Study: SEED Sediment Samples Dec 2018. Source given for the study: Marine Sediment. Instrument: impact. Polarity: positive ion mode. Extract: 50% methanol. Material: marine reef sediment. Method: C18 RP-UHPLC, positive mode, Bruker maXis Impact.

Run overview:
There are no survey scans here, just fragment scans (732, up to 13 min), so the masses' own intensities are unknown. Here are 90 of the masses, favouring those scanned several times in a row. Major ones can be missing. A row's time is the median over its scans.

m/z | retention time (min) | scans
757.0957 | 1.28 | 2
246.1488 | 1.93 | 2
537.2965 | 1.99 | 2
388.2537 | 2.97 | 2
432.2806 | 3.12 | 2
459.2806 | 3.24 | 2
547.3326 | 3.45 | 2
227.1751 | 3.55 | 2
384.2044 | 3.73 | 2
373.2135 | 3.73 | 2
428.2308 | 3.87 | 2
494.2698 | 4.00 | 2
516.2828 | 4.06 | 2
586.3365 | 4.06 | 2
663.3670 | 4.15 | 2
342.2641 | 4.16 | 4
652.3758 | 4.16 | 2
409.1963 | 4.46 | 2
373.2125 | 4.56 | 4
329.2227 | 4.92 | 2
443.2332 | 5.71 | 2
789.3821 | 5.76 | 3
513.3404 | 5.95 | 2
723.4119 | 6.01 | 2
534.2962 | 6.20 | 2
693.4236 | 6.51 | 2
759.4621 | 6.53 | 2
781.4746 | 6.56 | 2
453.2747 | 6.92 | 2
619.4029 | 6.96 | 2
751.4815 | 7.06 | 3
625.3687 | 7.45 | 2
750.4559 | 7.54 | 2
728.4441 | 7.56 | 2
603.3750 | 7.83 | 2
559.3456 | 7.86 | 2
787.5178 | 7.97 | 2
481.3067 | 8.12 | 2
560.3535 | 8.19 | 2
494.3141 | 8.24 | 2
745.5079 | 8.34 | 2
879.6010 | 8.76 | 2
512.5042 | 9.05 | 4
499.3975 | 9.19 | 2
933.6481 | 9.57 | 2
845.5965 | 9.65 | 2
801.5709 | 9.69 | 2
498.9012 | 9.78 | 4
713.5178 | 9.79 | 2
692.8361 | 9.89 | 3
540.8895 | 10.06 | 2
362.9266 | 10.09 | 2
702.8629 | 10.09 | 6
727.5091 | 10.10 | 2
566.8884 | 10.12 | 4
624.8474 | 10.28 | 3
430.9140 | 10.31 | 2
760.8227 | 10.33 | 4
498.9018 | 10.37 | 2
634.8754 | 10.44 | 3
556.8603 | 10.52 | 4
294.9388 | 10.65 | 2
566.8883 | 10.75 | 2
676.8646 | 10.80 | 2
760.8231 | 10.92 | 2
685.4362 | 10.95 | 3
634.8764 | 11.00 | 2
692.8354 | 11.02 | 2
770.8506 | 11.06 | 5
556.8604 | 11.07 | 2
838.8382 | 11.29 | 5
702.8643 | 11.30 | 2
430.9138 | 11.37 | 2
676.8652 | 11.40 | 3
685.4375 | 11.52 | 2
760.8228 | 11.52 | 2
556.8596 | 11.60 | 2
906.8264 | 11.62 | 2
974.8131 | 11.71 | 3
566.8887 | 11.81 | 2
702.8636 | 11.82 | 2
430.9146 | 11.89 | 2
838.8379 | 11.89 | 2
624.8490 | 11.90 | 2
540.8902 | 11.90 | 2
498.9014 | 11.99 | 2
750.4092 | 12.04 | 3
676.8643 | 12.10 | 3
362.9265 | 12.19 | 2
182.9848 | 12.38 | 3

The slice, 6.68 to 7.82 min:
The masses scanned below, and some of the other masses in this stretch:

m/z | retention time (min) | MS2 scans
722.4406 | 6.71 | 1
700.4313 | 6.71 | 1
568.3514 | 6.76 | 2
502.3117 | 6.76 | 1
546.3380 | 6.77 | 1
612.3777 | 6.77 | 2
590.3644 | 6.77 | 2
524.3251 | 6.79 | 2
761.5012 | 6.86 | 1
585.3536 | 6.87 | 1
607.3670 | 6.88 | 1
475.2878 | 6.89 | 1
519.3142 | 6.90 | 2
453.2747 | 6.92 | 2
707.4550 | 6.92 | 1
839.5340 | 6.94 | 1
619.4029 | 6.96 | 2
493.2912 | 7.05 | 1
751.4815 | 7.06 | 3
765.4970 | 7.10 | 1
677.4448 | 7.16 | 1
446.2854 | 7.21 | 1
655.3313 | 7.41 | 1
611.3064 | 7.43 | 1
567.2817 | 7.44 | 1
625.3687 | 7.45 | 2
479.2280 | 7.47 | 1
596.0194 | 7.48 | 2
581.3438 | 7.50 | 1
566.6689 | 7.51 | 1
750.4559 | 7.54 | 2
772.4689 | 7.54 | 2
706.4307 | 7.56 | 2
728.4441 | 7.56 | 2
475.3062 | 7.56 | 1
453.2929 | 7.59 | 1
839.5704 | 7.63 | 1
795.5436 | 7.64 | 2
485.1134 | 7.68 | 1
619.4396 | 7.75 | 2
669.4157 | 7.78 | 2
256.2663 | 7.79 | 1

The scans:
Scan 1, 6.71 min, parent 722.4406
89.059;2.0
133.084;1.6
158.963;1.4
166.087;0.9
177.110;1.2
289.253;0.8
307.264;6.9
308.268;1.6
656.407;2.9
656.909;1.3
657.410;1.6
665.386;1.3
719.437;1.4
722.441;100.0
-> Low-mass fragments fit 166.087 C9H12NO2+, 89.059 C4H9O2+. Commonly read as 89.059 (polyethylene glycol unit), though other structures fit. No formula scored well. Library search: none.

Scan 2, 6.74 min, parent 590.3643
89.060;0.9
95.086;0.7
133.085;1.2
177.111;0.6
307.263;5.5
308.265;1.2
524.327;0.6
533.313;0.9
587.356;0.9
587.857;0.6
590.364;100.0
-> Low-mass fragments fit 95.086 C7H11+, 89.060 C4H9O2+. Commonly read as 89.060 (polyethylene glycol unit), though other structures fit. No formula scored well. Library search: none.

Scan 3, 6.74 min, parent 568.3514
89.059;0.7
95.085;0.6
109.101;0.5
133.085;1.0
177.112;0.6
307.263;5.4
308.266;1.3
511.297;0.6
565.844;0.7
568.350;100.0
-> Low-mass fragments fit 133.085 C6H13O3+, 109.101 C8H13+, 95.085 C7H11+. Commonly read as 133.085 (polyethylene glycol unit), though other structures fit. No formula scored well. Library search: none.

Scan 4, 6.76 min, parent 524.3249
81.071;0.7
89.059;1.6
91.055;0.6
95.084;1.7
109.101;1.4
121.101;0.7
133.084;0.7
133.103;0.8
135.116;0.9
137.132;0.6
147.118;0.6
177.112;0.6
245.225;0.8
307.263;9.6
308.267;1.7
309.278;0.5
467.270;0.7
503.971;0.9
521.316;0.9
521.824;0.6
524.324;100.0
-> Low-mass fragments fit 137.132 C10H17+, 121.101 C9H13+, 109.101 C8H13+, 89.059 C4H9O2+. Commonly read as 89.059 (polyethylene glycol unit), though other structures fit. No formula scored well. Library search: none.

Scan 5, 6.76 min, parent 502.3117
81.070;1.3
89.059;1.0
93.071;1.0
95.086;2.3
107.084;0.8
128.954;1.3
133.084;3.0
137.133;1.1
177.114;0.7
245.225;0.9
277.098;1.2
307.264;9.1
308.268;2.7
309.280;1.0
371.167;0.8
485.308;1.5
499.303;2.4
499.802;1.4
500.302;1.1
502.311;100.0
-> Low-mass fragments fit 89.059 C4H9O2+, 81.070 C6H9+. No formula scored well. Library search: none.

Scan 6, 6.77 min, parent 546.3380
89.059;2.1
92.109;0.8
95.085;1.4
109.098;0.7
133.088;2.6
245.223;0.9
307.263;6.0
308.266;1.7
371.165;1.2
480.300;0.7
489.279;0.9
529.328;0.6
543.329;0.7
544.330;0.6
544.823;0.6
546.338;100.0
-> Low-mass fragments fit 95.085 C7H11+, 89.059 C4H9O2+. Commonly read as 89.059 (polyethylene glycol unit), though other structures fit. No formula scored well. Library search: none.

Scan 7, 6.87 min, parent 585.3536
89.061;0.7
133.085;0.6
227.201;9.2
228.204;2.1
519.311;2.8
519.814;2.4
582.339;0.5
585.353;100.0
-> Ranked ion formulas (unconfirmed): C33H49N2O7+, score 0.12. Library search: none.

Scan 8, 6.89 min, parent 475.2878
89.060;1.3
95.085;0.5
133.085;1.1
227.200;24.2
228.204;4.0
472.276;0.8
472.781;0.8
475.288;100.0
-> Low-mass fragments fit 89.060 C4H9O2+. Ranked ion formulas (unconfirmed): C28H43O4S+, score 0.65. Top candidate: [M+H]+ of C28H42O4S. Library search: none.

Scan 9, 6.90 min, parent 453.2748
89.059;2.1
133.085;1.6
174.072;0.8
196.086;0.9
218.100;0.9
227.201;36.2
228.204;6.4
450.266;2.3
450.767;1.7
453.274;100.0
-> [M+H]+ of C27H36N2O4; best candidate, uncertain: Repaglinide, CCOc1cc(CC(=O)NC(CC(C)C)c2ccccc2N2CCCCC2)ccc1C(=O)O. This scan alone may not settle the call.
Structure candidates for C27H36N2O4 [M+H]+, most likely first:
Repaglinide, CCOc1cc(CC(=O)NC(CC(C)C)c2ccccc2N2CCCCC2)ccc1C(=O)O (0.56)
not listed (0.44)
Assigned peaks:
453.274: C27H37N2O4+ (precursor)
227.201: C14H27O2+

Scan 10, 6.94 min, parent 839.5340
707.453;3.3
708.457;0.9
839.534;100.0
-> [M+Na]+ of C40H80O16; a weak lead is CCCCCCCCCCCC(=O)OCCOCCOCCOCCOCCOCCOCCOCCOCCOCCOCCOCCOCCOCCO or something close to it.
Assigned peaks:
839.534: C40H80NaO16+ (precursor)
707.453: C34H68NaO13+

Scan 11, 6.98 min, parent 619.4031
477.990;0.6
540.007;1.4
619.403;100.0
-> Tentative composition C30H60NaO11+. This scan alone may not settle the call.

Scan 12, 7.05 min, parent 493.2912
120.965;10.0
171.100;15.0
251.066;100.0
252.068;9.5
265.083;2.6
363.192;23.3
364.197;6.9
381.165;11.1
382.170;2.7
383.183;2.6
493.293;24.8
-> Ion C22H47NaO8P+, likely [M+Na]+ of C22H47O8P; structure open.
Assigned peaks:
493.293: C22H47NaO8P+ (precursor)
381.165: C14H31NaO8P+
363.192: C15H33NaO6P+
251.066: C7H17NaO6P+
171.100: C7H16NaO3+

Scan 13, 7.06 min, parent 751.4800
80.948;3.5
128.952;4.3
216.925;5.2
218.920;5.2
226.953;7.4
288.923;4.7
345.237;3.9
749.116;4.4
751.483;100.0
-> Tentative composition C36H72NaO14+. This scan alone may not settle the call.

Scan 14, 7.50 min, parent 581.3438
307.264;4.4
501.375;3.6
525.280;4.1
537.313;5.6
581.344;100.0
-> Tentative composition C33H54ClO4S+.

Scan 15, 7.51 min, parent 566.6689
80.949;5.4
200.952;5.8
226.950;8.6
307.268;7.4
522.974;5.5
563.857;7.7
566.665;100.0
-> Likely inorganic or metal-containing ion.

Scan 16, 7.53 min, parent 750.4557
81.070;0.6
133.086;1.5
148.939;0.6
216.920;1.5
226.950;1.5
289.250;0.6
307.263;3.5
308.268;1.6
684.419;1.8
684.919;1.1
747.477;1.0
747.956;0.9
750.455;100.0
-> Low-mass fragments fit 133.086 C6H13O3+, 81.070 C6H9+. Commonly read as 133.086 (polyethylene glycol unit), though other structures fit. No formula scored well. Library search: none.

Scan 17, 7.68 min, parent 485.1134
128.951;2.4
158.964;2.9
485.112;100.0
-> Tentative composition C23H21F3N2NaO3S+. This ion alone may not settle the call.
Assigned peaks:
485.112: C23H21F3N2NaO3S+ (precursor)
158.964: C2HFN2NaO2S+

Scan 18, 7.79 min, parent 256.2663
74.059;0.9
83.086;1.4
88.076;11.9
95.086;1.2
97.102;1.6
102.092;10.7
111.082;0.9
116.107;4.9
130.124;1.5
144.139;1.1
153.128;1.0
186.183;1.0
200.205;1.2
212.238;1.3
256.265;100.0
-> No formula scored well. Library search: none.

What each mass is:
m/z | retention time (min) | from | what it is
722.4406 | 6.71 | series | likely a PEG-type polymer or detergent, one of a series 44.026 Da apart in neutral mass
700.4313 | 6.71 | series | likely a PEG-type polymer or detergent, one of a series 44.026 Da apart in neutral mass
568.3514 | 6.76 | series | likely a PEG-type polymer or detergent, one of a series 44.026 Da apart in neutral mass
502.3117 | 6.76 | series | likely a PEG-type polymer or detergent, one of a series 44.026 Da apart in neutral mass
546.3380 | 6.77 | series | likely a PEG-type polymer or detergent, one of a series 44.026 Da apart in neutral mass
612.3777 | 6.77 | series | likely a PEG-type polymer or detergent, one of a series 44.026 Da apart in neutral mass
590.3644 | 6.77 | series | likely a PEG-type polymer or detergent, one of a series 44.026 Da apart in neutral mass
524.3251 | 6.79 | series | likely a PEG-type polymer or detergent, one of a series 44.026 Da apart in neutral mass
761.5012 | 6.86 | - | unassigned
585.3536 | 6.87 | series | likely a PEG-type polymer or detergent, one of a series 44.026 Da apart in neutral mass
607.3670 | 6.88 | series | likely a PEG-type polymer or detergent, one of a series 44.026 Da apart in neutral mass
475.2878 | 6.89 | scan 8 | unassigned
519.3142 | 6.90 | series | likely a PEG-type polymer or detergent, one of a series 44.026 Da apart in neutral mass
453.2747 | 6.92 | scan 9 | tentatively Repaglinide, C27H36N2O4 [M+H]+
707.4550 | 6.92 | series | likely a PEG-type polymer or detergent, one of a series 44.026 Da apart in neutral mass
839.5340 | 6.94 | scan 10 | tentatively CCCCCCCCCCCC(=O)OCCOCCOCCOCCOCCOCCOCCOCCOCCOCCOCCOCCOCCOCCO or an isomer, C40H80O16 [M+Na]+, usually a lab contaminant
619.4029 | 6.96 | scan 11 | tentatively C30H60NaO11+, in a PEG-type series, so probably a contaminant
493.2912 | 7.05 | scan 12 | probably C22H47O8P [M+Na]+
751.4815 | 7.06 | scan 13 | tentatively C36H72NaO14+, in a PEG-type series, so probably a contaminant
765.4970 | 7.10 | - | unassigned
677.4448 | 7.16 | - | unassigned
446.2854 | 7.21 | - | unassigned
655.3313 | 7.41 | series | likely a PEG-type polymer or detergent, one of a series 44.026 Da apart in neutral mass
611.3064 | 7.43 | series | likely a PEG-type polymer or detergent, one of a series 44.026 Da apart in neutral mass
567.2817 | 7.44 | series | likely a PEG-type polymer or detergent, one of a series 44.026 Da apart in neutral mass
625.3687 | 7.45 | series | likely a PEG-type polymer or detergent, one of a series 44.026 Da apart in neutral mass
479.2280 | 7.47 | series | likely a PEG-type polymer or detergent, one of a series 44.026 Da apart in neutral mass
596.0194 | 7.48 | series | likely a PEG-type polymer or detergent, one of a series 44.026 Da apart in neutral mass
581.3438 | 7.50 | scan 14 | tentatively C33H54ClO4S+, in a PEG-type series, so probably a contaminant
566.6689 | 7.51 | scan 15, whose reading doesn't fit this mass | likely a PEG-type polymer or detergent, one of a series 44.026 Da apart in neutral mass
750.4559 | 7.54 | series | likely a PEG-type polymer or detergent, one of a series 44.026 Da apart in neutral mass
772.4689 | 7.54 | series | likely a PEG-type polymer or detergent, one of a series 44.026 Da apart in neutral mass
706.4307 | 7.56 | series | likely a PEG-type polymer or detergent, one of a series 44.026 Da apart in neutral mass
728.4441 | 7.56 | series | likely a PEG-type polymer or detergent, one of a series 44.026 Da apart in neutral mass
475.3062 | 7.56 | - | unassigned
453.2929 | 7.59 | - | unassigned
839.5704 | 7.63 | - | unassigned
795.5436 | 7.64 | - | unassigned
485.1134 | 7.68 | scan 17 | tentatively C23H21F3N2NaO3S+
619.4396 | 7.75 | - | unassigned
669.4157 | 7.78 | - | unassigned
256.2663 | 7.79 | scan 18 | unassigned